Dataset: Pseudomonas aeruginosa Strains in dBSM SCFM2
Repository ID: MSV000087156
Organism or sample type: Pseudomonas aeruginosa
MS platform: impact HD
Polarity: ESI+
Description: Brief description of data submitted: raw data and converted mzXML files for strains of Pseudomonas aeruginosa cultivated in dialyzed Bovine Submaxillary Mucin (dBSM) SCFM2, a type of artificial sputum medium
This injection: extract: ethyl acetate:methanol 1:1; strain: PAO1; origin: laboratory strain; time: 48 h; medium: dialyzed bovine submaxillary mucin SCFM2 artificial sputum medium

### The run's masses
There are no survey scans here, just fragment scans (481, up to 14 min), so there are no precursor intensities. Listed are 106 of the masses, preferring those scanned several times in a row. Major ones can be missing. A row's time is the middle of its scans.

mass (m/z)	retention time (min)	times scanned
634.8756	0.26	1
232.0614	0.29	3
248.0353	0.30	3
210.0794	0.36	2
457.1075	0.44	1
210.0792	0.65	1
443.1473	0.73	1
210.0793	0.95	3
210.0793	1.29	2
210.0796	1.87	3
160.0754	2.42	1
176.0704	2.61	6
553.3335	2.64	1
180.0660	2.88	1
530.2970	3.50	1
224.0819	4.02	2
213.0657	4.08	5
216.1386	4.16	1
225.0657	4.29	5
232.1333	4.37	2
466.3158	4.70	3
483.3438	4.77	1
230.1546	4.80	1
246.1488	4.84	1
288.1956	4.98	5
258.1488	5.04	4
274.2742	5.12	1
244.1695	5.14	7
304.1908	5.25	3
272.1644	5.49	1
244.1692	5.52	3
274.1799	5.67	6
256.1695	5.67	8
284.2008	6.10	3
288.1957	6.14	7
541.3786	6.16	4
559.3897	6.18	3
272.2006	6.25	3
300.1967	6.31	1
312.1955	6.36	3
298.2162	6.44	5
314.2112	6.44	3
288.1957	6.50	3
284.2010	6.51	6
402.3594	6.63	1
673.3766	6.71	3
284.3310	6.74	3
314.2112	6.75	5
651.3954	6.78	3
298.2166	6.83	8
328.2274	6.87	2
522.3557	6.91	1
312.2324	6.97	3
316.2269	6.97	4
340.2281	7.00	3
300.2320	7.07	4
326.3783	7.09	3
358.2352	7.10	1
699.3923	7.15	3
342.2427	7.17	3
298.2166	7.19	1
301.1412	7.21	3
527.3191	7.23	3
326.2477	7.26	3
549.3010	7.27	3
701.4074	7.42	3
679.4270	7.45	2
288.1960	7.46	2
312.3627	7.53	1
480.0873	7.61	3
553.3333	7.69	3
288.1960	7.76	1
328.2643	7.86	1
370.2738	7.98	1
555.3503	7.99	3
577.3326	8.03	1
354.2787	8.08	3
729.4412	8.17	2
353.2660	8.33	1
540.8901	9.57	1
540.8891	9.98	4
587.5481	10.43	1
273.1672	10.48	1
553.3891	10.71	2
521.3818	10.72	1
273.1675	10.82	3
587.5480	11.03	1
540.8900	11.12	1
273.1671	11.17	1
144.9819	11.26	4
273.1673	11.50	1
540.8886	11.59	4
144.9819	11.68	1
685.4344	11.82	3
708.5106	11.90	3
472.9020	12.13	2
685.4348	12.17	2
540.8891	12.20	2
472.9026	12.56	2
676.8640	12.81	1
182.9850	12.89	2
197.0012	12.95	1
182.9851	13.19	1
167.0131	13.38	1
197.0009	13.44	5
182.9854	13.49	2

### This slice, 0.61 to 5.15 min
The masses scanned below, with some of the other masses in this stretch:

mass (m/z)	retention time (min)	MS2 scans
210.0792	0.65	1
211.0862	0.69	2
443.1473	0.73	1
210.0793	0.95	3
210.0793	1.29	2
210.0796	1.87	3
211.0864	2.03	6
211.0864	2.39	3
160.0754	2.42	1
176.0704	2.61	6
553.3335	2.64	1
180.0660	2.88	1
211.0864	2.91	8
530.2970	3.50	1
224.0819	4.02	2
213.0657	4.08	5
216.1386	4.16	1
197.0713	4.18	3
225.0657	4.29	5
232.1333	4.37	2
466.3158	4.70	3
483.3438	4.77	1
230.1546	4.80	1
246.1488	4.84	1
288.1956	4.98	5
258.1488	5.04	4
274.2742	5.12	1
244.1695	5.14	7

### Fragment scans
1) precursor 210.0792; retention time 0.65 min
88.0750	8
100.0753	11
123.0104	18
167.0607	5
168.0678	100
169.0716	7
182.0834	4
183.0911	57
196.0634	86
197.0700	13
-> Best structure, with high confidence: 3[N-Morpholino]propane sulfonic acid, O=S(=O)(O)CCCN1CCOCC1 (C7H15NO4S, [M+H]+). (p = 0.96). Likely class: Oxazinanes.
Chance of each structure for C7H15NO4S [M+H]+: 3[N-Morpholino]propane sulfonic acid, O=S(=O)(O)CCCN1CCOCC1, p=0.96; none of these, p=0.04
Peak assignments: 88.0750 C4H10NO+ (*N1CCOCC1); 100.0753 C5H10NO+ methylene-morpholinium; 123.0104 C3H7O3S+; 168.0678 C5H14NO3S+; 182.0834 C6H16NO3S+; 196.0634 C6H14NO4S+

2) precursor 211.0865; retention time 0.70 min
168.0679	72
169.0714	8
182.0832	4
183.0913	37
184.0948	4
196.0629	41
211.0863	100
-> Pyocyanin, C13H10N2O, [M+H]+, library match (level 2). SMILES Cn1c2cccc(=O)c-2nc2ccccc21 Stereochemistry is not determined. Class: Organoheterocyclic compounds > Diazanaphthalenes.
Peak assignments: 168.0679 C11H8N2+•; 183.0913 C12H11N2+; 196.0629 C12H8N2O+•; 211.0863 precursor

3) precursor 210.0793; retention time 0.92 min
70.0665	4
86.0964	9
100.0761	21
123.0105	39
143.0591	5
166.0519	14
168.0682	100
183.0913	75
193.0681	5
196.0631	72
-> Best structure, with high confidence: 3[N-Morpholino]propane sulfonic acid, O=S(=O)(O)CCCN1CCOCC1 (C7H15NO4S, [M+H]+). (p = 0.98). Likely class: Oxazinanes.
Chance of each structure for C7H15NO4S [M+H]+: 3[N-Morpholino]propane sulfonic acid, O=S(=O)(O)CCCN1CCOCC1, p=0.98; none of these, p=0.02
Peak assignments: 86.0964 C5H12N+; 100.0761 C5H10NO+ methylene-morpholinium; 123.0105 C3H7O3S+; 168.0682 C5H14NO3S+; 196.0631 C6H14NO4S+

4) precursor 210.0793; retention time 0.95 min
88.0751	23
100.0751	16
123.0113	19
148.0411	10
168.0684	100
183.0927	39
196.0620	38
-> Best structure, with high confidence: 3[N-Morpholino]propane sulfonic acid, O=S(=O)(O)CCCN1CCOCC1 (C7H15NO4S, [M+H]+). (p = 0.96). Likely class: Oxazinanes.
Chance of each structure for C7H15NO4S [M+H]+: 3[N-Morpholino]propane sulfonic acid, O=S(=O)(O)CCCN1CCOCC1, p=0.96; none of these, p=0.04
Peak assignments: 88.0751 C4H10NO+ (*N1CCOCC1); 100.0751 C5H10NO+ methylene-morpholinium; 123.0113 C3H7O3S+; 168.0684 C5H14NO3S+

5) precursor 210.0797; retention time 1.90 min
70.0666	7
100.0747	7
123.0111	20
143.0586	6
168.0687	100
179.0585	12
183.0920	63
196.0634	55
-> Best structure, with high confidence: 3[N-Morpholino]propane sulfonic acid, O=S(=O)(O)CCCN1CCOCC1 (C7H15NO4S, [M+H]+). (p = 0.97).
Chance of each structure for C7H15NO4S [M+H]+: 3[N-Morpholino]propane sulfonic acid, O=S(=O)(O)CCCN1CCOCC1, p=0.97; none of these, p=0.03
Peak assignments: 100.0747 C5H10NO+ methylene-morpholinium; 123.0111 C3H7O3S+; 168.0687 C5H14NO3S+; 196.0634 C6H14NO4S+

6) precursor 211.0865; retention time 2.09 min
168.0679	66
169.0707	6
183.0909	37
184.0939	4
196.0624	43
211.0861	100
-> Pyocyanin, C13H10N2O, [M+H]+, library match (level 2). SMILES Cn1c2cccc(=O)c-2nc2ccccc21 Stereochemistry is not determined.
Peak assignments: 168.0679 C11H8N2+•; 183.0909 C12H11N2+; 196.0624 C12H8N2O+•; 211.0861 precursor

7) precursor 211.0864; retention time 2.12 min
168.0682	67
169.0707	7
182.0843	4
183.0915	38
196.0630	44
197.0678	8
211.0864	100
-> [M+H]+, C13H10N2O, Cn1c2cccc(=O)c-2nc2ccccc21, Pyocyanin [level 2] A positional isomer or stereoisomer could give the same spectrum. Belongs to Organoheterocyclic compounds > Diazanaphthalenes.
Peak assignments: 168.0682 C11H8N2+•; 183.0915 C12H11N2+; 196.0630 C12H8N2O+•; 211.0864 precursor

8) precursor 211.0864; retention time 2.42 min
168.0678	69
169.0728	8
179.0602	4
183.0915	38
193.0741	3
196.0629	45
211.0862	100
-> C13H10N2O, seen as [M+H]+. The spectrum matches Pyocyanin, Cn1c2cccc(=O)c-2nc2ccccc21 (MSI level 2). Stereochemistry is not determined. Class: Organoheterocyclic compounds / Diazanaphthalenes.
Peak assignments: 168.0678 C11H8N2+•; 183.0915 C12H11N2+; 196.0629 C12H8N2O+•; 211.0862 precursor

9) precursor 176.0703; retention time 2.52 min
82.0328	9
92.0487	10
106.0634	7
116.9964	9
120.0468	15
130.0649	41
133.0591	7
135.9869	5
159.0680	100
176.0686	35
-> Likely formula C10H9NO2 ([M+H]+, ion C10H10NO2+). (p = 0.94). Likely class: Quinolines and derivatives.
Chance of each structure for C10H9NO2 [M+H]+: 1-hydroxy-2-methylquinolin-4-one, Cc1cc(=O)c2ccccc2n1O, p=0.46; none of these, p=0.54
Peak assignments: 92.0487 C6H6N+; 130.0649 C9H8N+; 159.0680 C10H9NO+•; 176.0686 precursor

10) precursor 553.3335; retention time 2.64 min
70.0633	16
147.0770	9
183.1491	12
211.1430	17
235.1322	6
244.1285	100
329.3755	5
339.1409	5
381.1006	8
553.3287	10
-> [M+H]+ of C26H44N6O7; a weak lead is CC(C)CC(N)C(=O)N1CCCC1C(=O)NC(C(=O)N1CCCC1C(=O)NC(CCC(N)=O)C(=O)O)C(C)C or something close to it. (p = 0.51).
Peak assignments: 147.0770 C5H11N2O3+; 183.1491 C10H19N2O+; 211.1430 C11H19N2O2+; 235.1322 C14H19O3+; 244.1285 C10H18N3O4+; 339.1409 C13H19N6O5+; 553.3287 precursor

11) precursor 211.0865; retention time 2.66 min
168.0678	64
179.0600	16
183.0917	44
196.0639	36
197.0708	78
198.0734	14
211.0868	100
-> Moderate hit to Pyocyanin, c12ccccc1n(C)c1cccc(=O)c-1n2; C13H10N2O as [M+H]+. The formula is firmer than the structure.
Peak assignments: 168.0678 C11H8N2+•; 179.0600 C12H7N2+; 183.0917 C12H11N2+; 197.0708 C12H9N2O+; 211.0868 precursor

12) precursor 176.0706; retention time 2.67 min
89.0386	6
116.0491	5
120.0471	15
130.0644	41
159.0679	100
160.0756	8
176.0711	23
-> Likely formula C10H9NO2 ([M+H]+, ion C10H10NO2+). (p = 0.97).
Chance of each structure for C10H9NO2 [M+H]+: 1-hydroxy-2-methylquinolin-4-one, Cc1cc(=O)c2ccccc2n1O, p=0.46; none of these, p=0.54
Peak assignments: 89.0386 C7H5+; 116.0491 C8H6N+; 130.0644 C9H8N+; 159.0679 C10H9NO+•; 176.0711 precursor

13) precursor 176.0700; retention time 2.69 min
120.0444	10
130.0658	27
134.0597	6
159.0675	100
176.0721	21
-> Likely formula C10H9NO2 ([M+H]+, ion C10H10NO2+). (p = 0.96). Likely class: Quinolines and derivatives.
Chance of each structure for C10H9NO2 [M+H]+: 1-hydroxy-2-methylquinolin-4-one, Cc1cc(=O)c2ccccc2n1O, p=0.46; none of these, p=0.54
Peak assignments: 120.0444 C7H6NO+; 130.0658 C9H8N+; 134.0597 C8H8NO+; 159.0675 C10H9NO+•; 176.0721 precursor

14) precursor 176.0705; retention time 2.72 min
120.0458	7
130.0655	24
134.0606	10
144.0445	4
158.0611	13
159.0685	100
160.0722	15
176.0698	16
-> Likely formula C10H9NO2 ([M+H]+, ion C10H10NO2+). This scan alone may not settle the call. (p = 0.91).
Chance of each structure for C10H9NO2 [M+H]+: Cc1cc(O)c2ccccc2[n+]1[O-] (in silico), p=0.15; none of these, p=0.85
Peak assignments: 130.0655 C9H8N+; 134.0606 C8H8NO+; 144.0445 C9H6NO+; 159.0685 C10H9NO+•; 176.0698 precursor

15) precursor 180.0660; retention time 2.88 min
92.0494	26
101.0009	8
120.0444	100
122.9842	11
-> Best ion formula, uncertain: C9H10NO3+. (p = 0.55).
Chance of each structure for C9H9NO3 [M+H]+: N-Acetylanthranilic acid, CC(=O)Nc1ccccc1C(=O)O, p=0.39; Methyl N-formylanthranilate, COC(=O)c1ccccc1NC=O, p=0.04; none of these, p=0.57
Peak assignments: 92.0494 C6H6N+; 120.0444 C7H6NO+

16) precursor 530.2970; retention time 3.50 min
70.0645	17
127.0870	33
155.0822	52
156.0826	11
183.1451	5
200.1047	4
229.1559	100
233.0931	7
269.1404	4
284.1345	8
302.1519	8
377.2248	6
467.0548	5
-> Best ion formula, uncertain: C27H40N5O6+. The call may need more than this one scan.

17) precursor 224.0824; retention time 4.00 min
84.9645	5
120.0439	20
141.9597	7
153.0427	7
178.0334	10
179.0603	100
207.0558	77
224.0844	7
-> [M+H]+ of C13H9N3O, probably phenazine-1-carboxamide, NC(=O)c1cccc2nc3ccccc3nc12. (p = 0.82).
Chance of each structure for C13H9N3O [M+H]+: phenazine-1-carboxamide, NC(=O)c1cccc2nc3ccccc3nc12, p=0.82; none of these, p=0.18
Peak assignments: 120.0439 C7H6NO+; 179.0603 C12H7N2+; 207.0558 C13H7N2O+

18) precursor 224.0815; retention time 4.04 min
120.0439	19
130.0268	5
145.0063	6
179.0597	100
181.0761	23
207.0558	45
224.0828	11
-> Best structure, with high confidence: phenazine-1-carboxamide, NC(=O)c1cccc2nc3ccccc3nc12 (C13H9N3O, [M+H]+). (p = 0.90). Likely class: Diazanaphthalenes.
Chance of each structure for C13H9N3O [M+H]+: phenazine-1-carboxamide, NC(=O)c1cccc2nc3ccccc3nc12, p=0.90; none of these, p=0.10
Peak assignments: 120.0439 C7H6NO+; 179.0597 C12H7N2+; 181.0761 C12H9N2+; 207.0558 C13H7N2O+; 224.0828 precursor

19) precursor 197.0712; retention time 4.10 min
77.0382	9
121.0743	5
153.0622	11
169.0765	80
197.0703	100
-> Likely formula C12H8N2O ([M+H]+, ion C12H9N2O+). (p = 0.91).
Chance of each structure for C12H8N2O [M+H]+: 2-Hydroxyphenanzine, Oc1ccc2nc3ccccc3nc2c1, p=0.35; 10H-azepino[3,4-b]indol-3-one, O=c1ccc2c(cn1)[nH]c1ccccc12, p=0.05; none of these, p=0.60
Peak assignments: 77.0382 C6H5+; 169.0765 C11H9N2+; 197.0703 precursor

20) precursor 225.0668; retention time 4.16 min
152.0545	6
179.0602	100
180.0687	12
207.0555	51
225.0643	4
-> Best structure, with high confidence: phenazine-1-carboxylic acid, O=C(O)c1cccc2nc3ccccc3nc12 (C13H8N2O2, [M+H]+). (p = 0.96). Likely class: Diazanaphthalenes.
Chance of each structure for C13H8N2O2 [M+H]+: phenazine-1-carboxylic acid, O=C(O)c1cccc2nc3ccccc3nc12, p=0.96; none of these, p=0.04
Peak assignments: 179.0602 C12H7N2+; 180.0687 C12H8N2+•; 207.0555 C13H7N2O+; 225.0643 precursor

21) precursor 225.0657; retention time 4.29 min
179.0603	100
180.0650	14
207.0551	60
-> Best structure, with high confidence: phenazine-1-carboxylic acid, O=C(O)c1cccc2nc3ccccc3nc12 (C13H8N2O2, [M+H]+). (p = 0.96). Likely class: Diazanaphthalenes.
Chance of each structure for C13H8N2O2 [M+H]+: phenazine-1-carboxylic acid, O=C(O)c1cccc2nc3ccccc3nc12, p=0.96; none of these, p=0.04
Peak assignments: 179.0603 C12H7N2+; 207.0551 C13H7N2O+

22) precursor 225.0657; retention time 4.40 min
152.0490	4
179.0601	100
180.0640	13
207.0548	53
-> phenazine-1-carboxylic acid, C13H8N2O2, [M+H]+, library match (level 2). SMILES O=C(O)c1cccc2nc3ccccc3nc12 Regioisomers cannot be ruled out by MS2. Compound class: Diazanaphthalenes.
Peak assignments: 152.0490 C11H6N+; 179.0601 C12H7N2+; 207.0548 C13H7N2O+

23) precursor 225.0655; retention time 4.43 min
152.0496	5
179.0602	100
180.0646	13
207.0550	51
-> Best structure, with high confidence: phenazine-1-carboxylic acid, O=C(O)c1cccc2nc3ccccc3nc12 (C13H8N2O2, [M+H]+). (p = 0.96).
Chance of each structure for C13H8N2O2 [M+H]+: phenazine-1-carboxylic acid, O=C(O)c1cccc2nc3ccccc3nc12, p=0.96; none of these, p=0.04
Peak assignments: 152.0496 C11H6N+; 179.0602 C12H7N2+; 207.0550 C13H7N2O+

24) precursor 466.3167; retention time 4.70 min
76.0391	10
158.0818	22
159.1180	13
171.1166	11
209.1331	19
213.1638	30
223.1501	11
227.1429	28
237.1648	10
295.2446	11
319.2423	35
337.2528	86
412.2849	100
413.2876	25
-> C26H43NO6, seen as [M+H]+. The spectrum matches glycocholic acid, C12CCC(C(C)CCC(=O)NCC(=O)O)C1(C)C(O)CC1C2C(O)CC2CC(O)CCC21C (MSI level 2). Belongs to Lipids and lipid-like molecules / Steroids and steroid derivatives.
Peak assignments: 76.0391 C2H6NO2+; 158.0818 C7H12NO3+ (*C(C)CCC(=O)NCC(=O)O); 171.1166 C13H15+; 209.1331 C16H17+; 213.1638 C16H21+; 227.1429 C16H19O+; 319.2423 C24H31+; 337.2528 C24H33O+; 412.2849 C26H38NO3+

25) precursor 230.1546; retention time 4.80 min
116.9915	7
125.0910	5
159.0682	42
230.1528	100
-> Likely formula C15H19NO ([M+H]+, ion C15H20NO+). This scan alone may not settle the call. (p = 0.81).
Chance of each structure for C15H19NO [M+H]+: 2-hexyl-1H-quinolin-4-one, CCCCCCc1cc(=O)c2ccccc2[nH]1 (in silico), p=0.12; CC(C)CCCc1cc(=O)c2ccccc2[nH]1 (in silico), p=0.03; 2-(2,3-dimethylbutyl)quinoline-4-one, CC(C)C(C)Cc1cc(=O)c2ccccc2[nH]1, p=0.03; none of these, p=0.82
Peak assignments: 159.0682 C10H9NO+•; 230.1528 precursor

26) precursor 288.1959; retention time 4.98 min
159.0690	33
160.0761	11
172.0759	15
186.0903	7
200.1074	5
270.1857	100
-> Ion formula C18H26NO2+; adduct and structure open. (p = 1.00). Likely class: Quinolines and derivatives.
Peak assignments: 160.0761 C10H10NO+; 172.0759 C11H10NO+; 186.0903 C12H12NO+; 200.1074 C13H14NO+; 270.1857 C18H24NO+

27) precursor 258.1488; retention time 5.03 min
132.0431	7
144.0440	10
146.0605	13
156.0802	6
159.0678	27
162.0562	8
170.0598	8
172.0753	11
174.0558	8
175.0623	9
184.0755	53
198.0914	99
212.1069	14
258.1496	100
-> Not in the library, but it fragments like HMHQ-N-oxide:db (CCCCC=CCc1c(C)c(O)c2ccccc2[n+]1[O-]) offset by -14.0157 = -CH2. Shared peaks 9, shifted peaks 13. Formula C16H19NO2, [M+H]+. Treat the relationship as a lead only.
Peak assignments: 144.0440 C9H6NO+; 146.0605 C9H8NO+; 159.0678 C10H9NO+•; 170.0598 C11H8NO+; 172.0753 C11H10NO+; 184.0755 C12H10NO+; 198.0914 C13H12NO+; 212.1069 C14H14NO+; 258.1496 precursor

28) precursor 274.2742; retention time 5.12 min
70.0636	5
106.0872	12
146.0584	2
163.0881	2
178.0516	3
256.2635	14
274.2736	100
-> Likely formula C16H35NO2 ([M+H]+, ion C16H36NO2+).

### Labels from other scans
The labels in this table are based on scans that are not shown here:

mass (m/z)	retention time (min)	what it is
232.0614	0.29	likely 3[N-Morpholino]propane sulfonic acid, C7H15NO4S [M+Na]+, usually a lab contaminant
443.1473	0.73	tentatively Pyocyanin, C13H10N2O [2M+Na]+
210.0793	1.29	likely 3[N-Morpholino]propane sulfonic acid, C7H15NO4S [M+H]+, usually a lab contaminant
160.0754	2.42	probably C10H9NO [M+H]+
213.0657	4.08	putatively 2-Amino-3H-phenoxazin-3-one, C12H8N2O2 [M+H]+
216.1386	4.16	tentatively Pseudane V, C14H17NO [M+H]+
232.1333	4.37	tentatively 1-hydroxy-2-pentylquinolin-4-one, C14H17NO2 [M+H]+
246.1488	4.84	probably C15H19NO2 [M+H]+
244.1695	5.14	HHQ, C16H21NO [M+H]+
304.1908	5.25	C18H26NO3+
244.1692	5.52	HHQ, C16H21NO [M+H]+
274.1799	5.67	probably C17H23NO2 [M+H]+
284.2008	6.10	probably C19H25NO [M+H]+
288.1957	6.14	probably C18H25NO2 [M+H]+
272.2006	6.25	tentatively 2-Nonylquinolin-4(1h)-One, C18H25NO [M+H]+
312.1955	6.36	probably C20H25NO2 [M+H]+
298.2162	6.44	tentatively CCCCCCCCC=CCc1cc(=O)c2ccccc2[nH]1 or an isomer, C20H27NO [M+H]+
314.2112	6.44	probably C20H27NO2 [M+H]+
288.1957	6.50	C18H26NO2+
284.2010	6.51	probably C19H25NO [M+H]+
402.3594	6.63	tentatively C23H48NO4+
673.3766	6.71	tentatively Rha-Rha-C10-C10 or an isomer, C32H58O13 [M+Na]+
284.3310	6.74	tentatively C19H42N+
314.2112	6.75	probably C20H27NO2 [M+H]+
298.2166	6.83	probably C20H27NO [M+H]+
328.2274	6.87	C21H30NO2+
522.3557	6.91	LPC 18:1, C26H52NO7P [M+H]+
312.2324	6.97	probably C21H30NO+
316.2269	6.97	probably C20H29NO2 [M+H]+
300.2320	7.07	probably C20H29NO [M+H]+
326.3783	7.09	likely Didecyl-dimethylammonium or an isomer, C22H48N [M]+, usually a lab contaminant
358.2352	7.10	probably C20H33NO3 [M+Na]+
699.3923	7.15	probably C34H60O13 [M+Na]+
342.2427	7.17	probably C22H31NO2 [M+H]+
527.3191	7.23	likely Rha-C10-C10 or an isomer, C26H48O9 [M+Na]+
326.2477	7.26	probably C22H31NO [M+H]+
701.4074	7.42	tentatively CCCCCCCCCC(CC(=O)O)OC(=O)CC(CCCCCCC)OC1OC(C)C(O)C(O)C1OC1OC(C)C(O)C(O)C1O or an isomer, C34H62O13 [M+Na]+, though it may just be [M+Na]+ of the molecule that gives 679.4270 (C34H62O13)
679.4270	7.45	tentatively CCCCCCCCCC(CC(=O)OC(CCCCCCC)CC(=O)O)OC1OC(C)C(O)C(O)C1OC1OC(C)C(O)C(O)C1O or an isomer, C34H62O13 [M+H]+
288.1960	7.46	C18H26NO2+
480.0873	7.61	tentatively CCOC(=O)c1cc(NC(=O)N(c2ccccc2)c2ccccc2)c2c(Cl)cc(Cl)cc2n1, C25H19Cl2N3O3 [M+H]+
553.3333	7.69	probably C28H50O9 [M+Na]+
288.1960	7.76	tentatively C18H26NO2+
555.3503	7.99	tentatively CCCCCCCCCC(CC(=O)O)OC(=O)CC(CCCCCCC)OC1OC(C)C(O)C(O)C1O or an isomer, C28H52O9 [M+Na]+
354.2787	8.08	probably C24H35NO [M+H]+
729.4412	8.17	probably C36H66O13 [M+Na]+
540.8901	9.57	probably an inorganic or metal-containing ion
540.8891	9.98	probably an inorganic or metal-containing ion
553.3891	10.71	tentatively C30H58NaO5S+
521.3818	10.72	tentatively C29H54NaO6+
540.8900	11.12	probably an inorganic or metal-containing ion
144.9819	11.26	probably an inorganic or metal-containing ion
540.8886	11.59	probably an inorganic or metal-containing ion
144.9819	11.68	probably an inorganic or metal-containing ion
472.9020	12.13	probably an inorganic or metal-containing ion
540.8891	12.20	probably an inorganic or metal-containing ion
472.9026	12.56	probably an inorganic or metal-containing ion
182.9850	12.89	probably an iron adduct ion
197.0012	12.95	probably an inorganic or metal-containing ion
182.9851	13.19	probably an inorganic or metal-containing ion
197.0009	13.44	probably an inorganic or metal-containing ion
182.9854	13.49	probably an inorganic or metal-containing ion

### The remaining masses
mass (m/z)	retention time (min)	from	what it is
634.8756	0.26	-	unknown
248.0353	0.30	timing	probably [M+K]+ of the molecule that gives 232.0614 (likely 3[N-Morpholino]propane sulfonic acid), usually a lab contaminant
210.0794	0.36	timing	probably [M+H]+ of the molecule that gives 232.0614 (likely 3[N-Morpholino]propane sulfonic acid), usually a lab contaminant
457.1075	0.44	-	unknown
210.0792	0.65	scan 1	3[N-Morpholino]propane sulfonic acid, C7H15NO4S [M+H]+, usually a lab contaminant
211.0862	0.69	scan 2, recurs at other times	putatively Pyocyanin, C13H10N2O [M+H]+ (perhaps background, or a peak's tail)
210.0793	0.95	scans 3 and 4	3[N-Morpholino]propane sulfonic acid, C7H15NO4S [M+H]+, usually a lab contaminant
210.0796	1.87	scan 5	3[N-Morpholino]propane sulfonic acid, C7H15NO4S [M+H]+, usually a lab contaminant
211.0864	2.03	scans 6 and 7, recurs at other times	putatively Pyocyanin, C13H10N2O [M+H]+ (perhaps background, or a peak's tail)
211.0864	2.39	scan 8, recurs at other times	putatively Pyocyanin, C13H10N2O [M+H]+ (perhaps background, or a peak's tail)
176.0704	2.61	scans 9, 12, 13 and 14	probably C10H9NO2 [M+H]+
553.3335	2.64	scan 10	tentatively CC(C)CC(N)C(=O)N1CCCC1C(=O)NC(C(=O)N1CCCC1C(=O)NC(CCC(N)=O)C(=O)O)C(C)C or an isomer, C26H44N6O7 [M+H]+
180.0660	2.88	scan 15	tentatively C9H10NO3+
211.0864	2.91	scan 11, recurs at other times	tentatively Pyocyanin or an isomer, C13H10N2O [M+H]+ (perhaps background, or a peak's tail)
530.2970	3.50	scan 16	tentatively C27H40N5O6+
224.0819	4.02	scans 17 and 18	likely phenazine-1-carboxamide, C13H9N3O [M+H]+
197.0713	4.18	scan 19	probably C12H8N2O [M+H]+
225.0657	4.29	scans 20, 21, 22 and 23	phenazine-1-carboxylic acid, C13H8N2O2 [M+H]+
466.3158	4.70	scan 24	putatively glycocholic acid, C26H43NO6 [M+H]+
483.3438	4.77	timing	probably [M+NH4]+ of the molecule that gives 466.3158 (putatively glycocholic acid)
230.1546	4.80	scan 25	probably C15H19NO [M+H]+
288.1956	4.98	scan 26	C18H26NO2+
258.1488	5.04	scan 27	probably C16H19NO2 [M+H]+
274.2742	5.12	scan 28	probably C16H35NO2 [M+H]+
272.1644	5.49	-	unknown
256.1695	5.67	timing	probably [M+H-H2O]+ of the molecule that gives 274.1799 (C17H23NO2)
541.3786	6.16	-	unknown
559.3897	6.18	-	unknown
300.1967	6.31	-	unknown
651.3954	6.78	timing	probably [M+H]+ of the molecule that gives 673.3766 (tentatively Rha-Rha-C10-C10 or an isomer)
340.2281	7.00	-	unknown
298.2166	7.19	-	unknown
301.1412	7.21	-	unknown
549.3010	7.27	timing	probably [M+2Na-H]+ of the molecule that gives 527.3191 (likely Rha-C10-C10 or an isomer)
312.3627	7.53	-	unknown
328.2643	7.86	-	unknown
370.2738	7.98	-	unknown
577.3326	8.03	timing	probably [M+2Na-H]+ of the molecule that gives 555.3503 (C28H52O9)
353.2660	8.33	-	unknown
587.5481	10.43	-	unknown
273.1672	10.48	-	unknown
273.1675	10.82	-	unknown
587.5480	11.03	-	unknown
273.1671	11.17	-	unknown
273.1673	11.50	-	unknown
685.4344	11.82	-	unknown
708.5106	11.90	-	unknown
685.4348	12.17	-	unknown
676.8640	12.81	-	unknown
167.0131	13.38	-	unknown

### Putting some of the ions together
- At 0.29 min, 3 masses probably come from one molecule, likely 3[N-Morpholino]propane sulfonic acid (C7H15NO4S), usually a lab contaminant: 232.0614 [M+Na]+, 210.0794 [M+H]+ and 248.0353 [M+K]+.
- At 4.70 min, 2 masses probably come from one molecule, putatively glycocholic acid (C26H43NO6): 466.3158 [M+H]+ and 483.3438 [M+NH4]+.
- At 5.67 min, 2 masses probably come from one molecule, C17H23NO2: 274.1799 [M+H]+ and 256.1695 [M+H-H2O]+.
- At 6.71 min, 2 masses probably come from one molecule, tentatively Rha-Rha-C10-C10 or an isomer (C32H58O13): 673.3766 [M+Na]+ and 651.3954 [M+H]+.
- At 7.23 min, 2 masses probably come from one molecule, likely Rha-C10-C10 or an isomer (C26H48O9): 527.3191 [M+Na]+ and 549.3010 [M+2Na-H]+.
- At 7.99 min, 2 masses probably come from one molecule, tentatively CCCCCCCCCC(CC(=O)O)OC(=O)CC(CCCCCCC)OC1OC(C)C(O)C(O)C1O or an isomer (C28H52O9): 555.3503 [M+Na]+ and 577.3326 [M+2Na-H]+.